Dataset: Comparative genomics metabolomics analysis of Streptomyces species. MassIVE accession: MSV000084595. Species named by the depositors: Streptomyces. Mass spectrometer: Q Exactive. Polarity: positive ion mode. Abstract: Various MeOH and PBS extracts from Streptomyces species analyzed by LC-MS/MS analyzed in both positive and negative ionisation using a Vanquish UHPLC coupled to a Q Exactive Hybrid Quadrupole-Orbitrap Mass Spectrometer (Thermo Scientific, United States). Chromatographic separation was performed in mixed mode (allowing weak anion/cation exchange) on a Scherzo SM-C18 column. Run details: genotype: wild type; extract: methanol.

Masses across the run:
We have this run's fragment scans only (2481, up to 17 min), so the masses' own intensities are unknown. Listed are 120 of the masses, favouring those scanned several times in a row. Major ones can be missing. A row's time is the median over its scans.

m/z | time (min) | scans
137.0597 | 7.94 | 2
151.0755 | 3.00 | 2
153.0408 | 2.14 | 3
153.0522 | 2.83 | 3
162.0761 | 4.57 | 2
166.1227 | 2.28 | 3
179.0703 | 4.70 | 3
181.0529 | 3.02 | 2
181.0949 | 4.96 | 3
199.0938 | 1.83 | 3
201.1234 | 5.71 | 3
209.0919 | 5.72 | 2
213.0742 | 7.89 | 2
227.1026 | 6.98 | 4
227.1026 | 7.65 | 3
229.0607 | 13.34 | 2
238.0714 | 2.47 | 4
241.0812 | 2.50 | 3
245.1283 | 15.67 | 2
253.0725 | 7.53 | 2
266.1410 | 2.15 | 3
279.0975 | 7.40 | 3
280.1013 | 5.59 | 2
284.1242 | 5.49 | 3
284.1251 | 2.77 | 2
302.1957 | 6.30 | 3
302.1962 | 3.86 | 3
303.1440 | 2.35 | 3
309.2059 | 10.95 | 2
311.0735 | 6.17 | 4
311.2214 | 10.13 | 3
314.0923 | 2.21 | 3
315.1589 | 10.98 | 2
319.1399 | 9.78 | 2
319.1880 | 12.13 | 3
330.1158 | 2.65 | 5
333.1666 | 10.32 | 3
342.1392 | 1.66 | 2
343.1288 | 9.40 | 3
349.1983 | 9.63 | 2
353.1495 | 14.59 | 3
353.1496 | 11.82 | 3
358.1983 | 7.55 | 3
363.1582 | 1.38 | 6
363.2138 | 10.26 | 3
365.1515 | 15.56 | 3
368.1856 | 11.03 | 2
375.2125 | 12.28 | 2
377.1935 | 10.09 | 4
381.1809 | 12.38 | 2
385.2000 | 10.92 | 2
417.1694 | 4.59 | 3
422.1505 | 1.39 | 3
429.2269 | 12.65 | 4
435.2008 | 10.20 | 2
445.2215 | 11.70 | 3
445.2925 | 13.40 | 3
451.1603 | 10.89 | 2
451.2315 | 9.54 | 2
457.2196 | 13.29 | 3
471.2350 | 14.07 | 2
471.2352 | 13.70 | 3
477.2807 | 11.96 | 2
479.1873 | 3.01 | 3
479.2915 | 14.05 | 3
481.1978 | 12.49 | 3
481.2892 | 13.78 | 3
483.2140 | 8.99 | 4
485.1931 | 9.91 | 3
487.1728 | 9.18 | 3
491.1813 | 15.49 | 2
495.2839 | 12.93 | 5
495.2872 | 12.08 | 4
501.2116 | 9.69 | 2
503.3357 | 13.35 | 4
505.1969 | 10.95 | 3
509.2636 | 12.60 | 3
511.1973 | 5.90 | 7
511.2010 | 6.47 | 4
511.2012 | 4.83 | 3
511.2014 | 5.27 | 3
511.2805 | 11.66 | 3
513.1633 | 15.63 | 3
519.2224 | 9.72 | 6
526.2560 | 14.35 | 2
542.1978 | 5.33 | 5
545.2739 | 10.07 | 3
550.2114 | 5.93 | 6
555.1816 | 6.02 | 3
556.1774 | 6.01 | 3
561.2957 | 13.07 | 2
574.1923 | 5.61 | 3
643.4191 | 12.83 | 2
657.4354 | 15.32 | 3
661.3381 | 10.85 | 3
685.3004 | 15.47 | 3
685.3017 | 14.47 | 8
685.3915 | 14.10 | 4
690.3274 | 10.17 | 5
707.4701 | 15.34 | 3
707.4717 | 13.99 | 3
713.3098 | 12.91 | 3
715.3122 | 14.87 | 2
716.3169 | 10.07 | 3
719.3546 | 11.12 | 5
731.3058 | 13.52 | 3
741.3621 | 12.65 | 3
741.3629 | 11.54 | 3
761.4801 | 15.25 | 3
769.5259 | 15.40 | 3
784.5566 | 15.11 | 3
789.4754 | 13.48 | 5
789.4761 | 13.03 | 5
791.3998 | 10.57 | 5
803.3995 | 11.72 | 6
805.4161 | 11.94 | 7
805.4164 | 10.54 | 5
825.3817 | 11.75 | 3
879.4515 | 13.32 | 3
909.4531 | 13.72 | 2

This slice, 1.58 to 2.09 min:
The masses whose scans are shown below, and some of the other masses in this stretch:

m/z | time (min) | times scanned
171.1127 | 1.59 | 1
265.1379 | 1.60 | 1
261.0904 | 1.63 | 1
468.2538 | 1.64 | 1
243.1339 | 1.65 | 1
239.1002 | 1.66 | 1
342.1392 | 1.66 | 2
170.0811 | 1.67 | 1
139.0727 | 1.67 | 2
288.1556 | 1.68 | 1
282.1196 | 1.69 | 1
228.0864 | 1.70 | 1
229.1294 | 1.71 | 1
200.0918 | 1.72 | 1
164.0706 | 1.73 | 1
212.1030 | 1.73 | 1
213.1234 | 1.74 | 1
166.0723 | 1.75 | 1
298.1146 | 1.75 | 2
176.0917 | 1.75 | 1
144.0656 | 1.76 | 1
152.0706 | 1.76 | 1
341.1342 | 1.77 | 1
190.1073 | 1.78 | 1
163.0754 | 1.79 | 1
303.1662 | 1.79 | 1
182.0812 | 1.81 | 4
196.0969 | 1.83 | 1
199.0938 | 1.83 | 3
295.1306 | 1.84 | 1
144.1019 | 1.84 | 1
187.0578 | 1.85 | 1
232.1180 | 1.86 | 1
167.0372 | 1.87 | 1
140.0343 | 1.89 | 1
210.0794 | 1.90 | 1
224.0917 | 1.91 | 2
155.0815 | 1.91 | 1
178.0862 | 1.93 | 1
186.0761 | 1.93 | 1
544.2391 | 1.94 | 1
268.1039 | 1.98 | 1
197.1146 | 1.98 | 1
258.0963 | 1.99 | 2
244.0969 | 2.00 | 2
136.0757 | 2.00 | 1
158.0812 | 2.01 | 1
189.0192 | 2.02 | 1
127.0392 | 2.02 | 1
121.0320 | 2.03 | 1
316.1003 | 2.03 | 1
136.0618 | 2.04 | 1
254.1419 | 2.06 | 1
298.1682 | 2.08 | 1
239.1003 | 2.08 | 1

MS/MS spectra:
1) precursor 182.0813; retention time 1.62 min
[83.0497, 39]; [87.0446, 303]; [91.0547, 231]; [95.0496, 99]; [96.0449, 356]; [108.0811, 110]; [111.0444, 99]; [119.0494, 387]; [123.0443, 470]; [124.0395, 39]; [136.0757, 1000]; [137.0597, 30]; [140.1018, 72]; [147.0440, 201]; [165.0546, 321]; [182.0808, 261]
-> Tentative: Tyrosine (C9H11NO3, [M+H]+), NC(Cc1ccc(O)cc1)C(=O)O, or a close isomer.
Assigned peaks:
  182.0808 = C9H12NO3+ precursor
  165.0546 = C9H9O3+ (loss of NH3)
  147.0440 = C9H7O2+ (loss of H2O + NH3)
  136.0757 = C8H10NO+ (loss of CH2O2)
  123.0443 = C7H7O2+ (loss of C2H5NO)
  119.0494 = C8H7O+ (loss of CH5NO2)
  95.0496 = C6H7O+ (loss of C3H5NO2)
  91.0547 = C7H7+ (loss of C2H5NO3)

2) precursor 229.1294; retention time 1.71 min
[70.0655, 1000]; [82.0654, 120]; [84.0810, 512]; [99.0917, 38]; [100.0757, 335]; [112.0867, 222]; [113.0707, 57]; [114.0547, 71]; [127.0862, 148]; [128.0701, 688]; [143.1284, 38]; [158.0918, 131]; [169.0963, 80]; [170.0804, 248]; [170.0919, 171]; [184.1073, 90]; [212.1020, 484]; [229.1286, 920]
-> Ion C9H17N4O3+, likely [M+H]+ of C9H16N4O3; structure open. Confidence 0.77. Class: Carboxylic acids and derivatives.
Assigned peaks:
  229.1286 = C9H17N4O3+ precursor
  170.0919 = C7H12N3O2+ (loss of C2H5NO)
  170.0804 = C6H10N4O2+•
  158.0918 = C6H12N3O2+ (loss of C3H5NO)
  128.0701 = C6H10NO2+
  127.0862 = C6H11N2O+
  114.0547 = C5H8NO2+
  113.0707 = C5H9N2O+
  112.0867 = C5H10N3+
  100.0757 = C5H10NO+
  84.0810 = C5H10N+
  82.0654 = C5H8N+
  70.0655 = C4H8N+

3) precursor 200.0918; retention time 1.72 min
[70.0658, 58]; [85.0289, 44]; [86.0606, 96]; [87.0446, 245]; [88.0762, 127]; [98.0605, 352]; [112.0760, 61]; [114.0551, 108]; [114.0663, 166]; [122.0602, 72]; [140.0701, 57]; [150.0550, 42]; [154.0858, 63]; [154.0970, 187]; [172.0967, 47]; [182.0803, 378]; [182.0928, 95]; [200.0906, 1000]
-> The ion is C9H14NO4+. Confidence 0.99.
Assigned peaks:
  200.0906 = C9H14NO4+ precursor
  172.0967 = C8H14NO3+ (loss of CO)
  154.0858 = C8H12NO2+ (loss of CH2O2)
  150.0550 = C8H8NO2+
  140.0701 = C7H10NO2+ (loss of C2H4O2)
  122.0602 = C7H8NO+ (loss of C2H6O3)
  114.0551 = C5H8NO2+ (loss of C4H6O2)
  112.0760 = C6H10NO+ (loss of C3H4O3)
  98.0605 = C5H8NO+
  88.0762 = C4H10NO+
  87.0446 = C4H7O2+
  86.0606 = C4H8NO+
  85.0289 = C4H5O2+
  70.0658 = C4H8N+

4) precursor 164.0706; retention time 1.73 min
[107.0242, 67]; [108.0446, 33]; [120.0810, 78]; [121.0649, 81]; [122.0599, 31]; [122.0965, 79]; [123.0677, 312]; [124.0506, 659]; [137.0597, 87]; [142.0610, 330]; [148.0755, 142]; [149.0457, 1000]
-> Ion C9H10NO2+, likely [M+H]+ of C9H9NO2; structure open.

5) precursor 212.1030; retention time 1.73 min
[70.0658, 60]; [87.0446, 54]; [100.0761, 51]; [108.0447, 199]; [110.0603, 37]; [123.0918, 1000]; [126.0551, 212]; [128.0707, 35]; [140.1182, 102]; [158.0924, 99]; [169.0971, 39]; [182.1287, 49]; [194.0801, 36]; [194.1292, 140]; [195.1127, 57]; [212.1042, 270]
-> Appears at about the same time as scan 2, and the two masses fit one molecule, C9H16N4O3, as [M+H]+ there and [M+H-NH3]+ here. The ion is then C9H14N3O3+.
Assigned peaks:
  212.1042 = C9H14N3O3+ precursor
  158.0924 = C6H12N3O2+ (loss of C3H2O)
  140.1182 = C7H14N3+ (loss of C2O3)
  126.0551 = C6H8NO2+ (loss of C3H6N2O)
  123.0918 = C7H11N2+ (loss of C2H3NO3)
  108.0447 = C6H6NO+
  100.0761 = C5H10NO+
  87.0446 = C4H7O2+
  70.0658 = C4H8N+

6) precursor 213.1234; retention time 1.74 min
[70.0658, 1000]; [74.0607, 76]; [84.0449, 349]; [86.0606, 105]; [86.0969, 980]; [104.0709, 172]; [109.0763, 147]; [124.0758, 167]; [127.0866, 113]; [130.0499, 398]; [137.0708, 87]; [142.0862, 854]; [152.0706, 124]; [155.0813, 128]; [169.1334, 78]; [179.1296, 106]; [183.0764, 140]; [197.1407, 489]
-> Ion C10H17N2O3+, likely [M+H]+ of C10H16N2O3; structure open. Confidence 0.88.
Possible structures for C10H16N2O3 [M+H]+ (probability):
  Pro-Pro, O=C(O)C1CCCN1C(=O)C1CCCN1 0.42
  not listed 0.58
Assigned peaks:
  183.0764 = C8H11N2O3+ (loss of C2H6)
  169.1334 = C9H17N2O+ (loss of CO2)
  155.0813 = C7H11N2O2+ (loss of C3H6O)
  152.0706 = C8H10NO2+ (loss of C2H7NO)
  142.0862 = C7H12NO2+ (loss of C3H5NO)
  137.0708 = C7H9N2O+ (loss of C3H8O2)
  130.0499 = C5H8NO3+ (loss of C5H9N)
  127.0866 = C6H11N2O+ (loss of C4H6O2)
  124.0758 = C7H10NO+ (loss of C3H7NO2)
  109.0763 = C6H9N2+
  104.0709 = C4H10NO2+
  86.0969 = C5H12N+
  86.0606 = C4H8NO+
  84.0449 = C4H6NO+
  74.0607 = C3H8NO+
  70.0658 = C4H8N+

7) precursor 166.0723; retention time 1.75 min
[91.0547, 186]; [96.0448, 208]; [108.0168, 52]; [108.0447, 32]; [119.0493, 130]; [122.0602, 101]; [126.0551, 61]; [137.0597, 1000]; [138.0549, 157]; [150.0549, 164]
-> The ion is C6H8N5O+. This scan alone may not settle the call.

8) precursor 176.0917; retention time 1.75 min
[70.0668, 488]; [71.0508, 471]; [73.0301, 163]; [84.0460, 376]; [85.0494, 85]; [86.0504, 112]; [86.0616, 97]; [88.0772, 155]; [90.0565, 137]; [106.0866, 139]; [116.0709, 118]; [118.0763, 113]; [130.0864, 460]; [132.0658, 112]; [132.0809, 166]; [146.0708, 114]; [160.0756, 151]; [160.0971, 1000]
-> The ion is C7H14NO4+. This scan alone may not settle the call. Much of the strong signal is not assigned to this ion.

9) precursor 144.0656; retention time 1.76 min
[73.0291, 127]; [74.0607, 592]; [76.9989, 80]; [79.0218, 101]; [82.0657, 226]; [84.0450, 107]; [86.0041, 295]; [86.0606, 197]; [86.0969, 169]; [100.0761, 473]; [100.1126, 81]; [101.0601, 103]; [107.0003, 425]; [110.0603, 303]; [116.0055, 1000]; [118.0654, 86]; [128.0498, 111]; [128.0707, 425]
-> The ion is C6H10NO3+.

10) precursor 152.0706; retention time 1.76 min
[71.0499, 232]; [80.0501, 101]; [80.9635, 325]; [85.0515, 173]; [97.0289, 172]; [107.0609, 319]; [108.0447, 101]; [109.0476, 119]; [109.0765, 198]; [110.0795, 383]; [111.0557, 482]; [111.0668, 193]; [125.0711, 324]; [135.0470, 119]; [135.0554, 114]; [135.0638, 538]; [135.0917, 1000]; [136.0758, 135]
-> Ion C8H10NO2+, likely [M+H]+ of C8H9NO2; structure open. Much of the strong signal is not assigned to this ion.

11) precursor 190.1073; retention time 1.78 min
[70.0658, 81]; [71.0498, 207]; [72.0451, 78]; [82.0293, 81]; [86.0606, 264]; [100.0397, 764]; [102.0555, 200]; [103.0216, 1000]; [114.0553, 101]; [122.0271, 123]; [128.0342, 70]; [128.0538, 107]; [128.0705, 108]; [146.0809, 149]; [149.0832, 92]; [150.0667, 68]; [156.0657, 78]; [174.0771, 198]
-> Best ion formula, uncertain: C8H16NO4+. Confidence 0.88.
Assigned peaks:
  174.0771 = C7H12NO4+ (loss of CH4)
  156.0657 = C7H10NO3+
  146.0809 = C6H12NO3+ (loss of C2H4O)
  128.0705 = C6H10NO2+ (loss of C2H6O2)
  128.0342 = C5H6NO3+
  114.0553 = C5H8NO2+ (loss of C3H8O2)
  102.0555 = C4H8NO2+ (loss of C4H8O2)
  100.0397 = C4H6NO2+ (loss of C4H10O2)
  86.0606 = C4H8NO+
  82.0293 = C4H4NO+
  72.0451 = C3H6NO+
  71.0498 = C4H7O+
  70.0658 = C4H8N+

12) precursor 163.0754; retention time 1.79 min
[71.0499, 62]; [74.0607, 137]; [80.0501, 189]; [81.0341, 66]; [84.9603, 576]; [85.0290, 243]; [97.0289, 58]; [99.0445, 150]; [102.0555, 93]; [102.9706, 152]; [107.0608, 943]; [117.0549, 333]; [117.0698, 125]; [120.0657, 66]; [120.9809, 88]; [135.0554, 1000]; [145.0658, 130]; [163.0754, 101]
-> Ion C10H11O2+, likely [M+H]+ of C10H10O2; structure open. Much of the strong signal is not assigned to this ion.

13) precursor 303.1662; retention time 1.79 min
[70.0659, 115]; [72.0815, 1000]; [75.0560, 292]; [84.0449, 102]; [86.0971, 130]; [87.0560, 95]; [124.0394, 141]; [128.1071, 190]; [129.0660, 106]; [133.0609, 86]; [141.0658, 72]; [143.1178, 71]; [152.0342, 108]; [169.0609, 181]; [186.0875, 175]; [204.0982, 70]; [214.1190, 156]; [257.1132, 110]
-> Ion C12H23N4O5+, likely [M+H]+ of C12H22N4O5; structure open. Confidence 0.96.
Possible structures for C12H22N4O5 [M+H]+ (probability):
  Val-Asn-Ala, CC(NC(=O)C(CC(N)=O)NC(=O)C(N)C(C)C)C(=O)O 0.10
  not listed 0.90
Assigned peaks:
  257.1132 = C11H17N2O5+ (loss of CH6N2)
  214.1190 = C9H16N3O3+ (loss of C3H7NO2)
  204.0982 = C7H14N3O4+ (loss of C5H9NO)
  186.0875 = C7H12N3O3+
  169.0609 = C7H9N2O3+
  152.0342 = C7H6NO3+
  143.1178 = C7H15N2O+
  141.0658 = C6H9N2O2+
  133.0609 = C4H9N2O3+
  129.0660 = C5H9N2O2+
  128.1071 = C7H14NO+
  124.0394 = C6H6NO2+
  87.0560 = C3H7N2O+
  86.0971 = C5H12N+
  84.0449 = C4H6NO+
  75.0560 = C2H7N2O+
  72.0815 = C4H10N+
  70.0659 = C4H8N+

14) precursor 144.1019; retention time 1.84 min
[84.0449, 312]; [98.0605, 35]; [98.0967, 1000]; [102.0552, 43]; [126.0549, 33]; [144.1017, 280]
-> The ion is C7H14NO2+. Confidence 1.00.
Assigned peaks:
  144.1017 = C7H14NO2+ precursor
  102.0552 = C4H8NO2+ (loss of C3H6)
  98.0967 = C6H12N+ (loss of CH2O2)
  84.0449 = C4H6NO+ (loss of C3H8O)

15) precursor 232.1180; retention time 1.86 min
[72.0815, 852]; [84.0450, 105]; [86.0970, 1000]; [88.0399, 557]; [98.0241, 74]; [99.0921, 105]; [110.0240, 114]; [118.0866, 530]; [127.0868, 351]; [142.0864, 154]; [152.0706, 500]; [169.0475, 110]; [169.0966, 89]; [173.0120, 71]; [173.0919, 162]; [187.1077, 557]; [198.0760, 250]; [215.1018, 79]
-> Ion C10H18NO5+, likely [M+H]+ of C10H17NO5; structure open. Confidence 0.93. Class: Carboxylic acids and derivatives.
Assigned peaks:
  198.0760 = C9H12NO4+
  152.0706 = C8H10NO2+
  142.0864 = C7H12NO2+ (loss of C3H6O3)
  118.0866 = C5H12NO2+
  110.0240 = C5H4NO2+
  98.0241 = C4H4NO2+
  88.0399 = C3H6NO2+
  86.0970 = C5H12N+
  84.0450 = C4H6NO+
  72.0815 = C4H10N+

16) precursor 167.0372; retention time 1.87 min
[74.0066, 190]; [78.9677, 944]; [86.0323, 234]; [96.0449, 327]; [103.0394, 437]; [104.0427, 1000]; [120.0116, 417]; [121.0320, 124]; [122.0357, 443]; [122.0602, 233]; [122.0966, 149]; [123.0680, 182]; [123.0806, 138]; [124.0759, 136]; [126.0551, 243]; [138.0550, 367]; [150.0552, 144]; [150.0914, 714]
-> Best ion formula, uncertain: C5H11O4S+. This spectrum alone may not be enough to confirm it. Much of the strong signal is not assigned to this ion.

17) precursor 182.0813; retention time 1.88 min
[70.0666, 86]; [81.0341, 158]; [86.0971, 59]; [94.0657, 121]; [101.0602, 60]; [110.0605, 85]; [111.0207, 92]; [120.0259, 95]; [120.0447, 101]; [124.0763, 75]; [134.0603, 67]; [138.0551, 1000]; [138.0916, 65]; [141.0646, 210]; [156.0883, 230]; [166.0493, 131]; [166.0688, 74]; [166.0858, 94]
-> Ion C9H12NO3+, likely [M+H]+ of C9H11NO3; structure open. Confidence 0.97.
Assigned peaks:
  166.0493 = C8H8NO3+ (loss of CH4)
  138.0916 = C8H12NO+ (loss of CO2)
  138.0551 = C7H8NO2+ (loss of C2H4O)
  134.0603 = C8H8NO+ (loss of CH4O2)
  124.0763 = C7H10NO+ (loss of C2H2O2)
  120.0447 = C7H6NO+ (loss of C2H6O2)
  110.0605 = C6H8NO+ (loss of C3H4O2)
  101.0602 = C5H9O2+ (loss of C4H3NO)
  94.0657 = C6H8N+ (loss of C3H4O3)
  81.0341 = C5H5O+

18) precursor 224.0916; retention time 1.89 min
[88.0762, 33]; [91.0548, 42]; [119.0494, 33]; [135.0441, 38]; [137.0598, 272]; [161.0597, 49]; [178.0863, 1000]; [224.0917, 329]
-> Ion C11H14NO4+, likely [M+H]+ of C11H13NO4; structure open. Confidence 0.95.
Possible structures for C11H13NO4 [M+H]+ (probability):
  CC1(C(=O)O)NCCc2cc(O)c(O)cc21 0.49
  CC1NC(C(=O)O)Cc2cc(O)c(O)cc21 0.14
  not listed 0.37
Assigned peaks:
  224.0917 = C11H14NO4+ precursor
  178.0863 = C10H12NO2+ (loss of CH2O2)
  161.0597 = C10H9O2+ (loss of CH5NO2)
  137.0598 = C8H9O2+ (loss of C3H5NO2)
  91.0548 = C7H7+

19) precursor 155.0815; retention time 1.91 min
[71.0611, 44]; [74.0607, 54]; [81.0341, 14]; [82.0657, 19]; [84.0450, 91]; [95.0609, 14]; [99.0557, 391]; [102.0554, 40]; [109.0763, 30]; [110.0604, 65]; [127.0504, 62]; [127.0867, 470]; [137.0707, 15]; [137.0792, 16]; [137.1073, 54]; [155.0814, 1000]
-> The ion is C7H11N2O2+. Confidence 0.99.
Assigned peaks:
  155.0814 = C7H11N2O2+ precursor
  127.0867 = C6H11N2O+ (loss of CO)
  127.0504 = C5H7N2O2+ (loss of C2H4)
  110.0604 = C6H8NO+ (loss of CH3NO)
  109.0763 = C6H9N2+ (loss of CH2O2)
  102.0554 = C4H8NO2+ (loss of C3H3N)
  99.0557 = C4H7N2O+ (loss of C3H4O)
  84.0450 = C4H6NO+ (loss of C3H5NO)
  82.0657 = C5H8N+ (loss of C2H3NO2)
  74.0607 = C3H8NO+ (loss of C4H3NO)
  71.0611 = C3H7N2+ (loss of C4H4O2)

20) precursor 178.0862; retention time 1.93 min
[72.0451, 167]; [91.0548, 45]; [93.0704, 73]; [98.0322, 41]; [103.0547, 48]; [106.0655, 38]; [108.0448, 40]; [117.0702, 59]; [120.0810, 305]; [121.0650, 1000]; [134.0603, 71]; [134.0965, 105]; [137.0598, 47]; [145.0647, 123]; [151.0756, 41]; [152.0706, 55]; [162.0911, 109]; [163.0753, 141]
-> The ion is C10H12NO2+. Possibly formed in the source. Confidence 1.00.
Assigned peaks:
  152.0706 = C8H10NO2+ (loss of C2H2)
  151.0756 = C9H11O2+ (loss of HCN)
  137.0598 = C8H9O2+ (loss of C2H3N)
  134.0965 = C9H12N+ (loss of CO2)
  134.0603 = C8H8NO+ (loss of C2H4O)
  121.0650 = C8H9O+ (loss of C2H3NO)
  120.0810 = C8H10N+ (loss of C2H2O2)
  117.0702 = C9H9+ (loss of CH3NO2)
  103.0547 = C8H7+ (loss of C2H5NO2)
  93.0704 = C7H9+ (loss of C3H3NO2)
  91.0548 = C7H7+ (loss of C3H5NO2)
  72.0451 = C3H6NO+

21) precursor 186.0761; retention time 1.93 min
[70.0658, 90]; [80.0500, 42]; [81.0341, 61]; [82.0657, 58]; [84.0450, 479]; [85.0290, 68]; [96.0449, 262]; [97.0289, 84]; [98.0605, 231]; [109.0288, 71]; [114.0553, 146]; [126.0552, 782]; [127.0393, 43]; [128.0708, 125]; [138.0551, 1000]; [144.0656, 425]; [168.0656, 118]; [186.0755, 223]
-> The ion is C8H12NO4+. Confidence 1.00. Class: Organooxygen compounds.
Assigned peaks:
  186.0755 = C8H12NO4+ precursor
  168.0656 = C8H10NO3+ (loss of H2O)
  144.0656 = C6H10NO3+ (loss of C2H2O)
  138.0551 = C7H8NO2+ (loss of CH4O2)
  128.0708 = C6H10NO2+ (loss of C2H2O2)
  127.0393 = C6H7O3+ (loss of C2H5NO)
  126.0552 = C6H8NO2+ (loss of C2H4O2)
  114.0553 = C5H8NO2+ (loss of C3H4O2)
  109.0288 = C6H5O2+ (loss of C2H7NO2)
  98.0605 = C5H8NO+ (loss of C3H4O3)
  97.0289 = C5H5O2+ (loss of C3H7NO2)
  96.0449 = C5H6NO+ (loss of C3H6O3)
  85.0290 = C4H5O2+
  84.0450 = C4H6NO+
  82.0657 = C5H8N+
  81.0341 = C5H5O+
  80.0500 = C5H6N+
  70.0658 = C4H8N+

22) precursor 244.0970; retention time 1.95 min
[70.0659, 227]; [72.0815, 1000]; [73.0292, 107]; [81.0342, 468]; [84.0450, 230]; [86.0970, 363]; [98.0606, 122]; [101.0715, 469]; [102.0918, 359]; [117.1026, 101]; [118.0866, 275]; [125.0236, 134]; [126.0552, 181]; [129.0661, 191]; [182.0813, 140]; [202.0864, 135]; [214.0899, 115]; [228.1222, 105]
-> Best ion formula, uncertain: C14H14NO3+. This scan alone may not settle the call.

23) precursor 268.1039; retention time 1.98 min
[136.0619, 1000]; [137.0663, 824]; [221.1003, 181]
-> Adenosine, Nc1ncnc2c1ncn2C1OC(CO)C(O)C1O; C10H13N5O4, [M+H]+. No standard was run. Confidence 0.95.
Possible structures for C10H13N5O4 [M+H]+ (probability):
  Adenosine, Nc1ncnc2c1ncn2C1OC(CO)C(O)C1O 0.95
  not listed 0.05
Assigned peaks:
  136.0619 = C5H6N5+ protonated adenine

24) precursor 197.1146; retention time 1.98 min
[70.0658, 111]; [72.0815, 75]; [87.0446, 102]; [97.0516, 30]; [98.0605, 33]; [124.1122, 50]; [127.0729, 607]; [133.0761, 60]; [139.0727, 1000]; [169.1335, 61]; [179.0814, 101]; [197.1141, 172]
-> Ion C7H13N6O+, likely [M+H]+ of C7H12N6O; structure open. Confidence 0.90.
Possible structures for C7H12N6O [M+H]+ (probability):
  CC(=O)CCNc1nc(N)nc(N)n1 (in silico) 0.19
  2-N-(prop-2-enoxymethyl)-1,3,5-triazine-2,4,6-triamine, C=CCOCNc1nc(N)nc(N)n1 0.14
  not listed 0.67
Assigned peaks:
  197.1141 = C7H13N6O+ precursor
  179.0814 = C7H9N5O+•
  72.0815 = C4H10N+
  70.0658 = C4H8N+

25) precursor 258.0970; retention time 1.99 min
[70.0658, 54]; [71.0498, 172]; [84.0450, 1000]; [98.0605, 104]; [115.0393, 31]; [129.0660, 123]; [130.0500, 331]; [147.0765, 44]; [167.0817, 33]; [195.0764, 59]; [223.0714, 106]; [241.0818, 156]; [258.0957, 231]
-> Best ion formula, uncertain: C11H16NO6+. Another ion of the same compound would help confirm this. Confidence 0.79.
Assigned peaks:
  258.0957 = C11H16NO6+ precursor
  130.0500 = C5H8NO3+
  98.0605 = C5H8NO+
  84.0450 = C4H6NO+
  71.0498 = C4H7O+
  70.0658 = C4H8N+

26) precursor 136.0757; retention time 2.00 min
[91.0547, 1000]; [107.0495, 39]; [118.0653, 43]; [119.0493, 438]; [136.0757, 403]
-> The ion is C8H10NO+. Confidence 1.00.
Assigned peaks:
  136.0757 = C8H10NO+ precursor
  119.0493 = C8H7O+ (loss of NH3)
  118.0653 = C8H8N+ (loss of H2O)
  91.0547 = C7H7+ (loss of CH3NO)

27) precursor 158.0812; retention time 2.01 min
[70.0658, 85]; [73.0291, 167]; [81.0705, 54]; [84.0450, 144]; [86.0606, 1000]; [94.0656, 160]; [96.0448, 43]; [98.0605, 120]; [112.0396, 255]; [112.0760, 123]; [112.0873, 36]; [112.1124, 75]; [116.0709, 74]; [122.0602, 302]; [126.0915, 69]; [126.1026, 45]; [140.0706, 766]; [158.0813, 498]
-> The ion is C7H12NO3+. Confidence 1.00.
Assigned peaks:
  158.0813 = C7H12NO3+ precursor
  140.0706 = C7H10NO2+ (loss of H2O)
  122.0602 = C7H8NO+ (loss of 2 H2O)
  116.0709 = C5H10NO2+ (loss of C2H2O)
  112.0760 = C6H10NO+ (loss of CH2O2)
  112.0396 = C5H6NO2+ (loss of C2H6O)
  98.0605 = C5H8NO+ (loss of C2H4O2)
  96.0448 = C5H6NO+ (loss of C2H6O2)
  94.0656 = C6H8N+ (loss of CH2O2 + H2O)
  86.0606 = C4H8NO+ (loss of C3H4O2)
  84.0450 = C4H6NO+ (loss of C3H6O2)
  81.0705 = C6H9+ (loss of CH3NO3)
  73.0291 = C3H5O2+ (loss of C4H7NO)
  70.0658 = C4H8N+ (loss of C3H4O3)

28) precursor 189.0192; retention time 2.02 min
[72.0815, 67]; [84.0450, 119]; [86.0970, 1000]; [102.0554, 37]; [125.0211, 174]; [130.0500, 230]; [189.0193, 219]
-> Low-mass fragments fit 84.0450 C4H6NO+.

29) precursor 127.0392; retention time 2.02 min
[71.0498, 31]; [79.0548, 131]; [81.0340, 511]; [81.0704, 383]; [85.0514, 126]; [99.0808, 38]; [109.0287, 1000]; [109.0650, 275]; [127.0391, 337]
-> The ion is C6H7O3+. Confidence 1.00.
Assigned peaks:
  127.0391 = C6H7O3+ precursor
  109.0287 = C6H5O2+ (loss of H2O)
  81.0340 = C5H5O+ (loss of CH2O2)

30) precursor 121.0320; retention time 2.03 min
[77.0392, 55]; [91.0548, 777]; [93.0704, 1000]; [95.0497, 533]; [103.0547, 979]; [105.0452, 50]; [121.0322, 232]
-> Not annotated.

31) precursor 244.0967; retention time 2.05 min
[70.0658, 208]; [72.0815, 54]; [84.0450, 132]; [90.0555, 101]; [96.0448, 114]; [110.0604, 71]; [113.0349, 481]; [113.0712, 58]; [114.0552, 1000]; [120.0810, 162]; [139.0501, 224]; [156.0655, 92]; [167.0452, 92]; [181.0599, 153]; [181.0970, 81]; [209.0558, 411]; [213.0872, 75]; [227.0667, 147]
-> Best ion formula, uncertain: C14H14NO3+. Confidence 0.81.
Assigned peaks:
  156.0655 = C7H10NO3+ (loss of C7H4)
  120.0810 = C8H10N+
  114.0552 = C5H8NO2+
  110.0604 = C6H8NO+
  96.0448 = C5H6NO+
  90.0555 = C3H8NO2+
  84.0450 = C4H6NO+
  70.0658 = C4H8N+

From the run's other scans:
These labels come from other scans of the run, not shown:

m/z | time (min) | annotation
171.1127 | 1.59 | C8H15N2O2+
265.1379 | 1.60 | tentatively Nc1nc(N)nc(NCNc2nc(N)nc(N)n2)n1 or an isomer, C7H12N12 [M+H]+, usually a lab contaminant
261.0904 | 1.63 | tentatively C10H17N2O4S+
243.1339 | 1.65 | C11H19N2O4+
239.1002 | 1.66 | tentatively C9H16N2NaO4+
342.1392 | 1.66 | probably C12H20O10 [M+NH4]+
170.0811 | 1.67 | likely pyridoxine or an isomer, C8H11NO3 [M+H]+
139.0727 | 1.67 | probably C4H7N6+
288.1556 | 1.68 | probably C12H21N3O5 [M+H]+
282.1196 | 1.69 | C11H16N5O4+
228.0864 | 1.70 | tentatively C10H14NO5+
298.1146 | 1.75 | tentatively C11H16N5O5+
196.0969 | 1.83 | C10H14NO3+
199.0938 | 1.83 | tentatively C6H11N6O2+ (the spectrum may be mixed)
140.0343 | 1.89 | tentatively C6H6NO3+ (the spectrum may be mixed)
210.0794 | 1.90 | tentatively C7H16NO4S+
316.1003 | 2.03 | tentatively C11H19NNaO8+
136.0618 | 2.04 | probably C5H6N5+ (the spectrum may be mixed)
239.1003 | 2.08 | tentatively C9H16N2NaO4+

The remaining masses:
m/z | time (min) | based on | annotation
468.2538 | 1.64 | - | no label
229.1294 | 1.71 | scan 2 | probably C9H16N4O3 [M+H]+
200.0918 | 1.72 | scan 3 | C9H14NO4+
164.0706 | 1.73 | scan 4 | probably C9H9NO2 [M+H]+
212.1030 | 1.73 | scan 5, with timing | probably [M+H-NH3]+ of the molecule that gives 229.1294 (C9H16N4O3)
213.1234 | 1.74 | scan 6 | probably C10H16N2O3 [M+H]+
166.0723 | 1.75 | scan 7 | probably C6H8N5O+
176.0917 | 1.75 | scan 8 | probably C7H14NO4+ (the spectrum may be mixed)
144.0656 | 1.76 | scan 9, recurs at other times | probably C6H10NO3+ (perhaps background, or a peak's tail)
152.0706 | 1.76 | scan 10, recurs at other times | probably C8H9NO2 [M+H]+ (the spectrum may be mixed) (perhaps background, or a peak's tail)
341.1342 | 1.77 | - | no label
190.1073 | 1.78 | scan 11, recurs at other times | tentatively C8H16NO4+ (perhaps background, or a peak's tail)
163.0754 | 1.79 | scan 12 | probably C10H10O2 [M+H]+ (the spectrum may be mixed)
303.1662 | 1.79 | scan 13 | probably C12H22N4O5 [M+H]+
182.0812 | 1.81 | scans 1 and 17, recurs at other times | tentatively Tyrosine or an isomer, C9H11NO3 [M+H]+ (perhaps background, or a peak's tail)
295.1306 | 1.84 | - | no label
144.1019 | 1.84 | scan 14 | C7H14NO2+
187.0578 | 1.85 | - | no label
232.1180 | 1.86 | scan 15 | probably C10H17NO5 [M+H]+
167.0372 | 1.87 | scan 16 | tentatively C5H11O4S+ (the spectrum may be mixed)
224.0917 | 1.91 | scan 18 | probably C11H13NO4 [M+H]+
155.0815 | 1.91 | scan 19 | C7H11N2O2+
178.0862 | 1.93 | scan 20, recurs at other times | C10H12NO2+ (perhaps background, or a peak's tail)
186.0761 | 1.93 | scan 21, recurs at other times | C8H12NO4+ (perhaps background, or a peak's tail)
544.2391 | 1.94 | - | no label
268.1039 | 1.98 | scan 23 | Adenosine, C10H13N5O4 [M+H]+
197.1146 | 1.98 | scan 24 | probably C7H12N6O [M+H]+
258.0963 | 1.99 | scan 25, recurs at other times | tentatively C11H16NO6+ (perhaps background, or a peak's tail)
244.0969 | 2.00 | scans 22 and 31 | tentatively C14H14NO3+
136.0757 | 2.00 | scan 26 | C8H10NO+
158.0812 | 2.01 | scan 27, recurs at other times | C7H12NO3+ (perhaps background, or a peak's tail)
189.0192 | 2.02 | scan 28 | no label
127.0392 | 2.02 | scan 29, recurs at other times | C6H7O3+ (perhaps background, or a peak's tail)
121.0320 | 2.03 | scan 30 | no label
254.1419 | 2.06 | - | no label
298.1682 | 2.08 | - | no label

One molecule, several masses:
- At 1.71 min, 2 masses probably come from one molecule, C9H16N4O3: 229.1294 [M+H]+ and 212.1030 [M+H-NH3]+.